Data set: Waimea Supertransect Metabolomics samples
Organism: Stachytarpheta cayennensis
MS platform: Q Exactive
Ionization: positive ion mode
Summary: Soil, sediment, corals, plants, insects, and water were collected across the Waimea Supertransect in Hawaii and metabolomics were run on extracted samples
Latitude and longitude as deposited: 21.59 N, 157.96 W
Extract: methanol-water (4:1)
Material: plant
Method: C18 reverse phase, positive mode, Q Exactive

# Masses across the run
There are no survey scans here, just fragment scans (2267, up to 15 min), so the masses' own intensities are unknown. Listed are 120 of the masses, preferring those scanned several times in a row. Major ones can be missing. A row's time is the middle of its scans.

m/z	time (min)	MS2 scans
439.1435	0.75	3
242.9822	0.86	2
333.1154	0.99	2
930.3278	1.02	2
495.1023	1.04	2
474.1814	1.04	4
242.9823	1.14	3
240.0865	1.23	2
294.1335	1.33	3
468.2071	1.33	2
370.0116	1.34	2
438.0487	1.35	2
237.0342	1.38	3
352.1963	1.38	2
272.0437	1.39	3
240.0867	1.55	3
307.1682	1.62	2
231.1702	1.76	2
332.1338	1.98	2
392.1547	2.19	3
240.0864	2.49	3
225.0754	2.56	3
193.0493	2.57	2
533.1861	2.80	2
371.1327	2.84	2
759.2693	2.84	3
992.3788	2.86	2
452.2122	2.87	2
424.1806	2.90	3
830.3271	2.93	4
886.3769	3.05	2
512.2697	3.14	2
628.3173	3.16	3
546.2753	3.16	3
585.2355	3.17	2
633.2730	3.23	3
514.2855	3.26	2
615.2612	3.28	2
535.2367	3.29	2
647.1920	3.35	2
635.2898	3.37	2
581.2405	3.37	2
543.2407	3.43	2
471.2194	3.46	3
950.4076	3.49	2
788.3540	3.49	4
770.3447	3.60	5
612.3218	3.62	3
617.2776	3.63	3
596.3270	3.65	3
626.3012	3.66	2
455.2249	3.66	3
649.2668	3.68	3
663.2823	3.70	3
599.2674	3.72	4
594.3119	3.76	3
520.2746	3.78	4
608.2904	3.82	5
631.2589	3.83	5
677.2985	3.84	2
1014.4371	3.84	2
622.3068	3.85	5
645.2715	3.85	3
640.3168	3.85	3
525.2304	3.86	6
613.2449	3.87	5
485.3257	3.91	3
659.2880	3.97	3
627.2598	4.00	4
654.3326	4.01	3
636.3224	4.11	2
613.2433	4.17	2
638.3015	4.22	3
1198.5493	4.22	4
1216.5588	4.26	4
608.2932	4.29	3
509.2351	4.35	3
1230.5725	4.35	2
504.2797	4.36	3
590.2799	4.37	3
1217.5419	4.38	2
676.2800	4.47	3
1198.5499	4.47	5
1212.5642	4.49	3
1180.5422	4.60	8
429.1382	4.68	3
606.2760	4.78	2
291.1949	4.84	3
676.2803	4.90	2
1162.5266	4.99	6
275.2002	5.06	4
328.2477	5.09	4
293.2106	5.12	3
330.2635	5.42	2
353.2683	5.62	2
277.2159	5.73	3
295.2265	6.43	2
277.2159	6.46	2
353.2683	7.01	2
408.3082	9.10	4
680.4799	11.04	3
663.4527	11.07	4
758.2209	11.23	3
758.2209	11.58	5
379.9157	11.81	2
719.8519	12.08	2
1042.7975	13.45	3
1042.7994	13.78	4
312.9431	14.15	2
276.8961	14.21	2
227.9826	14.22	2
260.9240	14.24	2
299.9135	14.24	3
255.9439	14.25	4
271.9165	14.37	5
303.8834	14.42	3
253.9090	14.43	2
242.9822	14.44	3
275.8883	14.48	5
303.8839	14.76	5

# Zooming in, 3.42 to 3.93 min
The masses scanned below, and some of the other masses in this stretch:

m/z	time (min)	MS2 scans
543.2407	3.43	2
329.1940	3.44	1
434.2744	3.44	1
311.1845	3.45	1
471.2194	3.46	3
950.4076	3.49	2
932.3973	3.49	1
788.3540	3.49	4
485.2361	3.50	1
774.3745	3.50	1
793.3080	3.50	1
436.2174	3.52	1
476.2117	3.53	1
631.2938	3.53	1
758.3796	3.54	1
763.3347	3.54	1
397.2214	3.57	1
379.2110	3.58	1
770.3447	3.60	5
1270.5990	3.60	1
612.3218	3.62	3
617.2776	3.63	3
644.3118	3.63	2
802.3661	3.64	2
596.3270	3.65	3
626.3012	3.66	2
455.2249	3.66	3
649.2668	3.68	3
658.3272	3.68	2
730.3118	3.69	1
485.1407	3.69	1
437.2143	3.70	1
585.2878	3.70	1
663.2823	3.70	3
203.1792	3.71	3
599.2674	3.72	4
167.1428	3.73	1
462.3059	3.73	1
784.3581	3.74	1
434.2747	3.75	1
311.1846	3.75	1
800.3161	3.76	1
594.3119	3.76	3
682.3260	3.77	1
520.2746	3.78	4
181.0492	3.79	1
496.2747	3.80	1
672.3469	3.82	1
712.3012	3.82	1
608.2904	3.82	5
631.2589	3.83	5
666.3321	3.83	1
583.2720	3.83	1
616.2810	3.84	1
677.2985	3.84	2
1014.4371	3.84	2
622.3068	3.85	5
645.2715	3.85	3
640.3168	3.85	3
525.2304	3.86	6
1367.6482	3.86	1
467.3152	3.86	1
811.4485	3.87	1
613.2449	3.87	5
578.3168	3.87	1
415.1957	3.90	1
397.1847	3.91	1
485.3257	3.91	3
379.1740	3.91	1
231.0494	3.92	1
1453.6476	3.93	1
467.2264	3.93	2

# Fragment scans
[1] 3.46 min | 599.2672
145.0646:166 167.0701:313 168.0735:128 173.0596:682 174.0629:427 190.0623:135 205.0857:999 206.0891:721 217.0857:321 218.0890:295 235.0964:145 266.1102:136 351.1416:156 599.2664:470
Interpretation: Tentative composition C27H44NaO13+. A better scan would help confirm this.
Peaks: 599.2664 precursor; 351.1416 C16H24NaO7+; 266.1102 C21H14+•; 235.0964 C13H15O4+; 217.0857 C13H13O3+; 205.0857 C12H13O3+; 190.0623 C11H10O3+•; 173.0596 C11H9O2+; 167.0701 C9H11O3+; 145.0646 C10H9O+

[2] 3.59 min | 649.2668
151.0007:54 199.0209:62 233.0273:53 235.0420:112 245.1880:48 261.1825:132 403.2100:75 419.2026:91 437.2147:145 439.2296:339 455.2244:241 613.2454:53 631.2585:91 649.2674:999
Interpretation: Ion C27H46NaO16+, likely [M+Na]+ of C27H46O16; structure open.
Peaks: 649.2674 precursor; 631.2585 C27H44NaO15+; 455.2244 C21H36NaO9+; 439.2296 C21H36NaO8+; 437.2147 C21H34NaO8+; 403.2100 C21H32NaO6+; 261.1825 C15H26NaO2+; 245.1880 C15H26NaO+; 235.0420 C6H12NaO8+; 233.0273 C6H10NaO8+; 199.0209 C6H8NaO6+; 151.0007 C5H4NaO4+

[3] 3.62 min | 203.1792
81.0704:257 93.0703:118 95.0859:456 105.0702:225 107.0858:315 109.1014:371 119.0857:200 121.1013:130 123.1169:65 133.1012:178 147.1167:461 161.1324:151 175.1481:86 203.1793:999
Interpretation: Composition C15H23+; not identified further.
Peaks: 203.1793 precursor; 175.1481 C13H19+; 161.1324 C12H17+; 147.1167 C11H15+; 133.1012 C10H13+; 123.1169 C9H15+; 121.1013 C9H13+; 119.0857 C9H11+; 109.1014 C8H13+; 107.0858 C8H11+; 105.0702 C8H9+; 95.0859 C7H11+; 93.0703 C7H9+; 81.0704 C6H9+

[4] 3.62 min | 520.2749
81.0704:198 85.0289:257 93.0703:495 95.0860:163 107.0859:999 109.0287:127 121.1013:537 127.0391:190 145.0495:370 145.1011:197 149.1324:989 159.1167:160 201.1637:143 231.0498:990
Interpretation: Ion C24H42NO11+, likely [M+NH4]+ of C24H38O11; structure open.
Peaks: 231.0498 C9H11O7+; 201.1637 C15H21+; 159.1167 C12H15+; 149.1324 C11H17+; 145.1011 C11H13+; 145.0495 C6H9O4+; 127.0391 C6H7O3+; 121.1013 C9H13+; 109.0287 C6H5O2+; 107.0859 C8H11+; 95.0860 C7H11+; 93.0703 C7H9+; 85.0289 C4H5O2+; 81.0704 C6H9+

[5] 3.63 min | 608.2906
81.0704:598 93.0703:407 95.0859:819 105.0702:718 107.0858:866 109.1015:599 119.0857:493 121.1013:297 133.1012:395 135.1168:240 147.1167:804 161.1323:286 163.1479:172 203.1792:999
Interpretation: Ion C27H46NO14+, likely [M+NH4]+ of C27H42O14; structure open.
Peaks: 203.1792 C15H23+; 163.1479 C12H19+; 161.1323 C12H17+; 147.1167 C11H15+; 135.1168 C10H15+; 133.1012 C10H13+; 121.1013 C9H13+; 119.0857 C9H11+; 109.1015 C8H13+; 107.0858 C8H11+; 105.0702 C8H9+; 95.0859 C7H11+; 93.0703 C7H9+; 81.0704 C6H9+

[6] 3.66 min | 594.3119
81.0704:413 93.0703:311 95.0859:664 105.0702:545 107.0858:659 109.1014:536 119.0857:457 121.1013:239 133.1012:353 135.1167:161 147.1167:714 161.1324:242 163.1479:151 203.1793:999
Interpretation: Ion C27H48NO13+, likely [M+NH4]+ of C27H44O13; structure open.
Peaks: 203.1793 C15H23+; 163.1479 C12H19+; 161.1324 C12H17+; 147.1167 C11H15+; 135.1167 C10H15+; 133.1012 C10H13+; 121.1013 C9H13+; 119.0857 C9H11+; 109.1014 C8H13+; 107.0858 C8H11+; 105.0702 C8H9+; 95.0859 C7H11+; 93.0703 C7H9+; 81.0704 C6H9+

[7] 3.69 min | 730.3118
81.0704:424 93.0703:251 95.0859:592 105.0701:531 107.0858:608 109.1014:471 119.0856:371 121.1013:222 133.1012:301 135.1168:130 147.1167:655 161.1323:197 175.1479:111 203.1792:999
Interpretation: Formula only (level 4): C30H48O19, [M+NH4]+.
Peaks: 203.1792 C15H23+; 175.1479 C13H19+; 161.1323 C12H17+; 147.1167 C11H15+; 135.1168 C10H15+; 133.1012 C10H13+; 121.1013 C9H13+; 119.0856 C9H11+; 109.1014 C8H13+; 107.0858 C8H11+; 105.0701 C8H9+; 95.0859 C7H11+; 93.0703 C7H9+; 81.0704 C6H9+

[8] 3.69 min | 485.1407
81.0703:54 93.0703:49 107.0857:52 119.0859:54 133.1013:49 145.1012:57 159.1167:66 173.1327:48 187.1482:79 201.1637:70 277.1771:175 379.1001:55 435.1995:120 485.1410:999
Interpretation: Tentative composition C23H26NaO10+. Another ion of the same compound would help confirm this.
Peaks: 485.1410 precursor; 379.1001 C16H20NaO9+; 201.1637 C15H21+; 187.1482 C14H19+; 173.1327 C13H17+; 159.1167 C12H15+; 145.1012 C11H13+; 133.1013 C10H13+; 119.0859 C9H11+; 107.0857 C8H11+; 93.0703 C7H9+; 81.0703 C6H9+

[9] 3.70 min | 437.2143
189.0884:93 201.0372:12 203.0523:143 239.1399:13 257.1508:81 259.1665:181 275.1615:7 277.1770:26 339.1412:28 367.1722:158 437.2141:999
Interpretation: Tentative composition C21H34NaO8+.
Peaks: 437.2141 precursor; 367.1722 C17H28NaO7+; 339.1412 C15H24NaO7+; 277.1770 C15H26NaO3+; 259.1665 C15H24NaO2+; 257.1508 C15H22NaO2+; 239.1399 C15H20NaO+; 203.0523 C6H12NaO6+; 201.0372 C6H10NaO6+; 189.0884 C10H14NaO2+
Candidates for C21H34O8 [M+Na]+, with the chance of each: CC12CCC(O)C(O1)C1CCC(C(C)(C)OC3OC(CO)C(O)C(O)C3O)C=C12 (14%); 11,12-Dihydroxy-1(10)-spirovetiven-2-one 11-glucoside, CC1=CC(=O)CC(C)C12CCC(C(C)(CO)OC1OC(CO)C(O)C(O)C1O)C2 (9%); CC(=O)C(C)=C1CCC(C(C)=O)C(OC2OC(CO)C(O)C(O)C2O)CCC1C (3%); something else (74%)

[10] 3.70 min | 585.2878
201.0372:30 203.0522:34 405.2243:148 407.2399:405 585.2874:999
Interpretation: Ion C27H46NaO12+, likely [M+Na]+ of C27H46O12; structure open. Likely class: Prenol lipids.
Peaks: 585.2874 precursor; 407.2399 C21H36NaO6+; 405.2243 C21H34NaO6+; 203.0522 C6H12NaO6+; 201.0372 C6H10NaO6+

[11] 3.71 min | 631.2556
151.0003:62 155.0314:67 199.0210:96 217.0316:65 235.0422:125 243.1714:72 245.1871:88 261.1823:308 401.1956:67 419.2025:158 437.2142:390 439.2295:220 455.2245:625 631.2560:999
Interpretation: Composition C27H44NaO15+; not identified further.
Peaks: 631.2560 precursor; 455.2245 C21H36NaO9+; 439.2295 C21H36NaO8+; 437.2142 C21H34NaO8+; 261.1823 C15H26NaO2+; 245.1871 C15H26NaO+; 243.1714 C15H24NaO+; 235.0422 C6H12NaO8+; 217.0316 C6H10NaO7+; 199.0210 C6H8NaO6+; 155.0314 C5H8NaO4+; 151.0003 C5H4NaO4+

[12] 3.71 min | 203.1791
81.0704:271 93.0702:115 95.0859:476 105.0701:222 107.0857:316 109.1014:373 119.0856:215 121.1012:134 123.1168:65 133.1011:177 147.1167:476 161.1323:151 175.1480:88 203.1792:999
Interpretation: Composition C15H23+; not identified further.
Peaks: 203.1792 precursor; 175.1480 C13H19+; 161.1323 C12H17+; 147.1167 C11H15+; 133.1011 C10H13+; 123.1168 C9H15+; 121.1012 C9H13+; 119.0856 C9H11+; 109.1014 C8H13+; 107.0857 C8H11+; 105.0701 C8H9+; 95.0859 C7H11+; 93.0702 C7H9+; 81.0704 C6H9+

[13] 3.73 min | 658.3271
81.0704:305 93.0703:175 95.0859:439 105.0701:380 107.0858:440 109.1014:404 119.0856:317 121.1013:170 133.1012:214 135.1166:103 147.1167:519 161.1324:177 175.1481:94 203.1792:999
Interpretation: Tentative composition C28H52NO16+.
Peaks: 203.1792 C15H23+; 175.1481 C13H19+; 161.1324 C12H17+; 147.1167 C11H15+; 135.1166 C10H15+; 133.1012 C10H13+; 121.1013 C9H13+; 119.0856 C9H11+; 109.1014 C8H13+; 107.0858 C8H11+; 105.0701 C8H9+; 95.0859 C7H11+; 93.0703 C7H9+; 81.0704 C6H9+

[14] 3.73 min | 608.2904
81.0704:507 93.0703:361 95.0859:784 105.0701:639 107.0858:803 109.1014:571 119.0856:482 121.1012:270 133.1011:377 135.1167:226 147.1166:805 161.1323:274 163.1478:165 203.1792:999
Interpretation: Ion C27H46NO14+, likely [M+NH4]+ of C27H42O14; structure open.
Peaks: 203.1792 C15H23+; 163.1478 C12H19+; 161.1323 C12H17+; 147.1166 C11H15+; 135.1167 C10H15+; 133.1011 C10H13+; 121.1012 C9H13+; 119.0856 C9H11+; 109.1014 C8H13+; 107.0858 C8H11+; 105.0701 C8H9+; 95.0859 C7H11+; 93.0703 C7H9+; 81.0704 C6H9+

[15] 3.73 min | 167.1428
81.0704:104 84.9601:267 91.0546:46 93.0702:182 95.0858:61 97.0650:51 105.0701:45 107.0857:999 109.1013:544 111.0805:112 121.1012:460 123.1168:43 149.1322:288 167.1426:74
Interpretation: Composition C11H19O+; not identified further.
Peaks: 167.1426 precursor; 149.1322 C11H17+; 123.1168 C9H15+; 121.1012 C9H13+; 111.0805 C7H11O+; 109.1013 C8H13+; 107.0857 C8H11+; 105.0701 C8H9+; 97.0650 C6H9O+; 95.0858 C7H11+; 93.0702 C7H9+; 91.0546 C7H7+; 81.0704 C6H9+

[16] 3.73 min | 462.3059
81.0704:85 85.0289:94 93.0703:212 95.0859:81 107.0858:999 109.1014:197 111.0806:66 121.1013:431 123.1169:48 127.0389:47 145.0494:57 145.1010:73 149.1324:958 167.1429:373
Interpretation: Ion C23H44NO8+, likely [M+NH4]+ of C23H40O8; structure open.
Peaks: 167.1429 C11H19O+; 149.1324 C11H17+; 145.1010 C11H13+; 145.0494 C6H9O4+; 127.0389 C6H7O3+; 123.1169 C9H15+; 121.1013 C9H13+; 111.0806 C7H11O+; 109.1014 C8H13+; 107.0858 C8H11+; 95.0859 C7H11+; 93.0703 C7H9+; 85.0289 C4H5O2+; 81.0704 C6H9+

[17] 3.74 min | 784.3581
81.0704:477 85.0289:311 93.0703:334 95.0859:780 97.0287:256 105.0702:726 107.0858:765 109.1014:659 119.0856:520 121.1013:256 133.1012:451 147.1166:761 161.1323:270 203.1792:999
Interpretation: Low-mass fragments fit 161.1323 C12H17+, 147.1166 C11H15+, 133.1012 C10H13+, 121.1013 C9H13+, 119.0856 C9H11+, 109.1014 C8H13+, 107.0858 C8H11+, 105.0702 C8H9+, 97.0287 C5H5O2+, 95.0859 C7H11+, 93.0703 C7H9+, 85.0289 C4H5O2+, 81.0704 C6H9+. No confident formula. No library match.

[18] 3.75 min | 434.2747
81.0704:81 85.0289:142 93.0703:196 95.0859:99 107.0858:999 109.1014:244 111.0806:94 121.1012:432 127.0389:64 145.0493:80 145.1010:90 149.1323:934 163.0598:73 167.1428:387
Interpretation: Ion C21H40NO8+, likely [M+NH4]+ of C21H36O8; structure open. Likely class: Prenol lipids.
Peaks: 167.1428 C11H19O+; 163.0598 C6H11O5+; 149.1323 C11H17+; 145.1010 C11H13+; 145.0493 C6H9O4+; 127.0389 C6H7O3+; 121.1012 C9H13+; 111.0806 C7H11O+; 109.1014 C8H13+; 107.0858 C8H11+; 95.0859 C7H11+; 93.0703 C7H9+; 85.0289 C4H5O2+; 81.0704 C6H9+

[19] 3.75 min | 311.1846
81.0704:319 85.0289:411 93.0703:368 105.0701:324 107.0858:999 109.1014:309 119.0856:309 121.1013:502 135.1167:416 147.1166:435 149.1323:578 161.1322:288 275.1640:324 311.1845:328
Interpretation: Tentative composition C17H27O5+.
Peaks: 311.1845 precursor; 275.1640 C17H23O3+; 161.1322 C12H17+; 149.1323 C11H17+; 147.1166 C11H15+; 135.1167 C10H15+; 121.1013 C9H13+; 119.0856 C9H11+; 109.1014 C8H13+; 107.0858 C8H11+; 105.0701 C8H9+; 93.0703 C7H9+; 85.0289 C4H5O2+; 81.0704 C6H9+

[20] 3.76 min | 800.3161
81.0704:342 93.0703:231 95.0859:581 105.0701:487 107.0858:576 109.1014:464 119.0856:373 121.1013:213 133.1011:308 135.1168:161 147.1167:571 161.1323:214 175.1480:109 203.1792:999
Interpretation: Low-mass fragments fit 161.1323 C12H17+, 147.1167 C11H15+, 135.1168 C10H15+, 133.1011 C10H13+, 121.1013 C9H13+, 119.0856 C9H11+, 109.1014 C8H13+, 107.0858 C8H11+, 105.0701 C8H9+, 95.0859 C7H11+, 93.0703 C7H9+, 81.0704 C6H9+. No confident formula. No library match.

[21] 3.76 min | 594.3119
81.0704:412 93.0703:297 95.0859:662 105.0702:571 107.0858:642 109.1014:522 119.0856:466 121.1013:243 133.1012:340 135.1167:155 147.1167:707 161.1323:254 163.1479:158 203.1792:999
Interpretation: Ion C27H48NO13+, likely [M+NH4]+ of C27H44O13; structure open.
Peaks: 203.1792 C15H23+; 163.1479 C12H19+; 161.1323 C12H17+; 147.1167 C11H15+; 135.1167 C10H15+; 133.1012 C10H13+; 121.1013 C9H13+; 119.0856 C9H11+; 109.1014 C8H13+; 107.0858 C8H11+; 105.0702 C8H9+; 95.0859 C7H11+; 93.0703 C7H9+; 81.0704 C6H9+

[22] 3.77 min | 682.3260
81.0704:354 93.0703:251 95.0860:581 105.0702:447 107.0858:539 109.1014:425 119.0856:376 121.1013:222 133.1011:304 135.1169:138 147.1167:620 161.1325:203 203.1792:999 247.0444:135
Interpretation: Ion C30H52NO16+, likely [M+NH4]+ of C30H48O16; structure open.
Peaks: 247.0444 C9H11O8+; 203.1792 C15H23+; 161.1325 C12H17+; 147.1167 C11H15+; 135.1169 C10H15+; 133.1011 C10H13+; 121.1013 C9H13+; 119.0856 C9H11+; 109.1014 C8H13+; 107.0858 C8H11+; 105.0702 C8H9+; 95.0860 C7H11+; 93.0703 C7H9+; 81.0704 C6H9+

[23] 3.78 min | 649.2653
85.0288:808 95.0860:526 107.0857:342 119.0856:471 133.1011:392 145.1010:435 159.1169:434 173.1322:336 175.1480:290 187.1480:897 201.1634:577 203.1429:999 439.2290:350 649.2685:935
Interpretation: Tentative composition C27H46NaO16+. A better scan would help confirm this.
Peaks: 649.2685 precursor; 203.1429 C14H19O+; 201.1634 C15H21+; 187.1480 C14H19+; 175.1480 C13H19+; 173.1322 C13H17+; 159.1169 C12H15+; 145.1010 C11H13+; 133.1011 C10H13+; 119.0856 C9H11+; 107.0857 C8H11+; 95.0860 C7H11+; 85.0288 C4H5O2+

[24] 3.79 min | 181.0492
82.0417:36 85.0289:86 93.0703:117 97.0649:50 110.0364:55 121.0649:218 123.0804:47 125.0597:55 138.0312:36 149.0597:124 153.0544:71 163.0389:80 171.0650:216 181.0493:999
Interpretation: [M+H-H2O]+ of C9H10O5; best candidate, uncertain: Syringic acid, COc1cc(C(=O)O)cc(OC)c1O.
Peaks: 181.0493 precursor; 163.0389 C9H7O3+; 153.0544 C8H9O3+; 138.0312 C7H6O3+•; 125.0597 C7H9O2+; 110.0364 C6H6O2+•; 97.0649 C6H9O+; 93.0703 C7H9+; 85.0289 C4H5O2+
Candidates for C9H10O5 [M+H-H2O]+, with the chance of each: Syringic acid, COc1cc(C(=O)O)cc(OC)c1O (54%); 3-Hydroxy-4,5-dimethoxybenzoic acid, COc1cc(C(=O)O)cc(O)c1OC (5%); something else (41%)

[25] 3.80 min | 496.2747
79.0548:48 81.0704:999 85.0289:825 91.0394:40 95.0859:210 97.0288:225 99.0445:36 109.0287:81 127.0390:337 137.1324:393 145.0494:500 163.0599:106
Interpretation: Tentatively Jasminoside N, CC(C)=CCCC(C)=CCOC1OC(COC2OC(CO)C(O)C(O)C2O)C(O)C(O)C1O or a related isomer (C22H38O11, [M+NH4]+). Likely class: Prenol lipids.
Peaks: 163.0599 C6H11O5+; 145.0494 C6H9O4+; 137.1324 C10H17+; 127.0390 C6H7O3+; 109.0287 C6H5O2+; 97.0288 C5H5O2+; 95.0859 C7H11+; 85.0289 C4H5O2+; 81.0704 C6H9+; 79.0548 C6H7+
Candidates for C22H38O11 [M+NH4]+, with the chance of each: Jasminoside N, CC(C)=CCCC(C)=CCOC1OC(COC2OC(CO)C(O)C(O)C2O)C(O)C(O)C1O (12%); C=CC(C)(CCC=C(C)C)OC1OC(CO)C(OC2OC(CO)C(O)C(O)C2O)C(O)C1O (9%); CC(C)=CCCC(C)=CCOC1OC(CO)C(OC2OC(CO)C(O)C(O)C2O)C(O)C1O (6%); C=CC(C)(CCC=C(C)C)OC1OC(COC2OC(CO)C(O)C(O)C2O)C(O)C(O)C1O (in silico) (3%); something else (70%)

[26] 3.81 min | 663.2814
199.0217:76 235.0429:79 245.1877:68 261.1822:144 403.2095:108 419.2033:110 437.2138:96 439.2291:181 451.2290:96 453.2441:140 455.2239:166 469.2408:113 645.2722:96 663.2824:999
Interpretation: Tentative composition C28H48NaO16+. Another ion of the same compound would help confirm this.
Peaks: 663.2824 precursor; 645.2722 C28H46NaO15+; 469.2408 C22H38NaO9+; 437.2138 C21H34NaO8+; 419.2033 C21H32NaO7+; 403.2095 C21H32NaO6+; 261.1822 C15H26NaO2+; 245.1877 C15H26NaO+; 235.0429 C6H12NaO8+; 199.0217 C6H8NaO6+

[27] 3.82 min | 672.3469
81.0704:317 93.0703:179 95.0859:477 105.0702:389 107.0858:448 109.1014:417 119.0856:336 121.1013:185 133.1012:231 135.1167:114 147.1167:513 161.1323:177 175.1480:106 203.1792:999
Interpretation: Low-mass fragments fit 161.1323 C12H17+, 147.1167 C11H15+, 135.1167 C10H15+, 133.1012 C10H13+, 121.1013 C9H13+, 119.0856 C9H11+, 109.1014 C8H13+, 107.0858 C8H11+, 105.0702 C8H9+, 95.0859 C7H11+, 93.0703 C7H9+, 81.0704 C6H9+. No confident formula. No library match.

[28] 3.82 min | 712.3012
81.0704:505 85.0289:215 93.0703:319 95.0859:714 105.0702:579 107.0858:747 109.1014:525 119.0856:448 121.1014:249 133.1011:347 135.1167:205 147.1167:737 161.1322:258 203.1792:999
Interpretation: Best formula C30H46O18 as [M+NH4]+; not identified further.
Peaks: 203.1792 C15H23+; 161.1322 C12H17+; 147.1167 C11H15+; 135.1167 C10H15+; 133.1011 C10H13+; 121.1014 C9H13+; 119.0856 C9H11+; 109.1014 C8H13+; 107.0858 C8H11+; 105.0702 C8H9+; 95.0859 C7H11+; 93.0703 C7H9+; 85.0289 C4H5O2+; 81.0704 C6H9+

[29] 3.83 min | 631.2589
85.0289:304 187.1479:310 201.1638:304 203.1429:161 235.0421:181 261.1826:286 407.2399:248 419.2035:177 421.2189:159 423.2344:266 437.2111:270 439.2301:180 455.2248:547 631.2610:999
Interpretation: Low-mass fragments fit 85.0289 C4H5O2+. No confident formula. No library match.

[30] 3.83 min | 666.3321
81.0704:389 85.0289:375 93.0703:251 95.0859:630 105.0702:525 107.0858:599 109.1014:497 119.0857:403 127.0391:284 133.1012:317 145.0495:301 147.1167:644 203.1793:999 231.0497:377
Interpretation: Ion C30H52NO15+, likely [M+NH4]+ of C30H48O15; structure open.
Peaks: 231.0497 C9H11O7+; 203.1793 C15H23+; 147.1167 C11H15+; 145.0495 C6H9O4+; 133.1012 C10H13+; 127.0391 C6H7O3+; 119.0857 C9H11+; 109.1014 C8H13+; 107.0858 C8H11+; 105.0702 C8H9+; 95.0859 C7H11+; 93.0703 C7H9+; 85.0289 C4H5O2+; 81.0704 C6H9+

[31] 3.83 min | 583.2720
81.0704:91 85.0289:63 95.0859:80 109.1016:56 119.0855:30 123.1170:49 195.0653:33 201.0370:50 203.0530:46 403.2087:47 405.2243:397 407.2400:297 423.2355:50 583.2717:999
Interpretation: Tentative composition C27H44NaO12+.
Peaks: 583.2717 precursor; 423.2355 C21H36NaO7+; 407.2400 C21H36NaO6+; 405.2243 C21H34NaO6+; 403.2087 C21H32NaO6+; 203.0530 C6H12NaO6+; 201.0370 C6H10NaO6+; 195.0653 C10H11O4+; 123.1170 C9H15+; 119.0855 C9H11+; 109.1016 C8H13+; 95.0859 C7H11+; 85.0289 C4H5O2+; 81.0704 C6H9+

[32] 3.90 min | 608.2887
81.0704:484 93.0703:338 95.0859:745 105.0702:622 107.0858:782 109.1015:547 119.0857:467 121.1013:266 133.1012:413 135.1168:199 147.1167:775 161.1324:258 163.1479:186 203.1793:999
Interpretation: Ion C27H46NO14+, likely [M+NH4]+ of C27H42O14; structure open.
Peaks: 203.1793 C15H23+; 163.1479 C12H19+; 161.1324 C12H17+; 147.1167 C11H15+; 135.1168 C10H15+; 133.1012 C10H13+; 121.1013 C9H13+; 119.0857 C9H11+; 109.1015 C8H13+; 107.0858 C8H11+; 105.0702 C8H9+; 95.0859 C7H11+; 93.0703 C7H9+; 81.0704 C6H9+

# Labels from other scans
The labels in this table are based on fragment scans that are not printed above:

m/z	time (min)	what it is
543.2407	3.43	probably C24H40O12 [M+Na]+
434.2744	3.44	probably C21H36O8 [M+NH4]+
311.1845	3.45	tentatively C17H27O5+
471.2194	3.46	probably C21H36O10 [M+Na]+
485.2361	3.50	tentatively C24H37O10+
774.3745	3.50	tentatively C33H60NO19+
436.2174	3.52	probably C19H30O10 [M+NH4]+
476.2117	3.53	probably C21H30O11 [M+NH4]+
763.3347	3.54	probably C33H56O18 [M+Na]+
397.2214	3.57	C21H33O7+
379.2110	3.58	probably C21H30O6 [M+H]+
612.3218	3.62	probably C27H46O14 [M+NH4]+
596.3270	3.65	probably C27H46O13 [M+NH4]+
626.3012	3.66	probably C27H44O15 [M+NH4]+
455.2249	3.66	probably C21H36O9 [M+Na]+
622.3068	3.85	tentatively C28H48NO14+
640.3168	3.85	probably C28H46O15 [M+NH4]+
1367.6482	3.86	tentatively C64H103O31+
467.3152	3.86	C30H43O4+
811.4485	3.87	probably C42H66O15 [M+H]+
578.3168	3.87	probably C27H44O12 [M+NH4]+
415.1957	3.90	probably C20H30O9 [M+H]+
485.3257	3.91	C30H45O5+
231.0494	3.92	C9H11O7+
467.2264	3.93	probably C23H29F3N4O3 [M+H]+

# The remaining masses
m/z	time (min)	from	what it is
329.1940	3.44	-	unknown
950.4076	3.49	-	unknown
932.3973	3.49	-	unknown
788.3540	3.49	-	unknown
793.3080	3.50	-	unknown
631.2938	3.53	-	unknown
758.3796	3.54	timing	probably [M+NH4]+ of the molecule that gives 763.3347 (C33H56O18)
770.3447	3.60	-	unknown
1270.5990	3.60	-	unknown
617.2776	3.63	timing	probably [M+Na]+ of the molecule that gives 612.3218 (C27H46O14)
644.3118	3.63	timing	probably [M+NH4]+ of the molecule that gives 649.2668 (C27H46O16)
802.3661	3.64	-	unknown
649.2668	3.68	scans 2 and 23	probably C27H46O16 [M+Na]+
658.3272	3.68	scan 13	tentatively C28H52NO16+
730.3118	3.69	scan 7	probably C30H48O19 [M+NH4]+
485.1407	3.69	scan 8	tentatively C23H26NaO10+
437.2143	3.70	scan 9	tentatively C21H34NaO8+
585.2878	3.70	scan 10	probably C27H46O12 [M+Na]+
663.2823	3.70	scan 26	tentatively C28H48NaO16+
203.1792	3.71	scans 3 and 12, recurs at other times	C15H23+ (perhaps background, or a peak's tail)
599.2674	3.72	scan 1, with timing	probably [M+Na]+ of the molecule that gives 594.3119 (C27H44O13)
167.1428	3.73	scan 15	C11H19O+
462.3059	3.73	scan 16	probably C23H40O8 [M+NH4]+
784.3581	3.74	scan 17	unknown
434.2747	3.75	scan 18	probably C21H36O8 [M+NH4]+
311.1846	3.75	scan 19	tentatively C17H27O5+
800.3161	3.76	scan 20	unknown
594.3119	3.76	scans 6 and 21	probably C27H44O13 [M+NH4]+
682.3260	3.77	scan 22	probably C30H48O16 [M+NH4]+
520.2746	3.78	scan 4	probably C24H38O11 [M+NH4]+
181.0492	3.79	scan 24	tentatively Syringic acid, C9H10O5 [M+H-H2O]+
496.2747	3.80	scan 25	tentatively Jasminoside N or an isomer, C22H38O11 [M+NH4]+
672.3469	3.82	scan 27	unknown
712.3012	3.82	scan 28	probably C30H46O18 [M+NH4]+
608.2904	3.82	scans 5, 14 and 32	probably C27H42O14 [M+NH4]+
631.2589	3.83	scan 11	C27H44NaO15+
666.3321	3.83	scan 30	probably C30H48O15 [M+NH4]+
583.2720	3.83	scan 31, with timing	probably [M+Na]+ of the molecule that gives 578.3168 (C27H44O12)
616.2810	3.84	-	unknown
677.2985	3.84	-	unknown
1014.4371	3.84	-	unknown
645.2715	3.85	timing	probably [M+Na]+ of the molecule that gives 640.3168 (C28H46O15)
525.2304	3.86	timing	probably [M+Na]+ of the molecule that gives 520.2746 (C24H38O11)
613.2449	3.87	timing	probably [M+Na]+ of the molecule that gives 608.2904 (C27H42O14)
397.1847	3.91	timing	probably [M+H-H2O]+ of the molecule that gives 415.1957 (C20H30O9)
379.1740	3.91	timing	probably [M+H-2H2O]+ of the molecule that gives 415.1957 (C20H30O9)
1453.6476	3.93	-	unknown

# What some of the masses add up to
- At 3.54 min, 2 masses probably come from one molecule, C33H56O18: 763.3347 [M+Na]+ and 758.3796 [M+NH4]+.
- At 3.62 min, 2 masses probably come from one molecule, C27H46O14: 612.3218 [M+NH4]+ and 617.2776 [M+Na]+.
- At 3.68 min, 2 masses probably come from one molecule, C27H46O16: 649.2668 [M+Na]+ and 644.3118 [M+NH4]+.
- At 3.76 min, 2 masses probably come from one molecule, C27H44O13: 594.3119 [M+NH4]+ and 599.2674 [M+Na]+.
- At 3.78 min, 2 masses probably come from one molecule, C24H38O11: 520.2746 [M+NH4]+ and 525.2304 [M+Na]+.
- At 3.82 min, 2 masses probably come from one molecule, C27H42O14: 608.2904 [M+NH4]+ and 613.2449 [M+Na]+.
- At 3.85 min, 2 masses probably come from one molecule, C28H46O15: 640.3168 [M+NH4]+ and 645.2715 [M+Na]+.
- At 3.87 min, 2 masses probably come from one molecule, C27H44O12: 578.3168 [M+NH4]+ and 583.2720 [M+Na]+.
- At 3.90 min, 3 masses probably come from one molecule, C20H30O9: 415.1957 [M+H]+, 397.1847 [M+H-H2O]+ and 379.1740 [M+H-2H2O]+.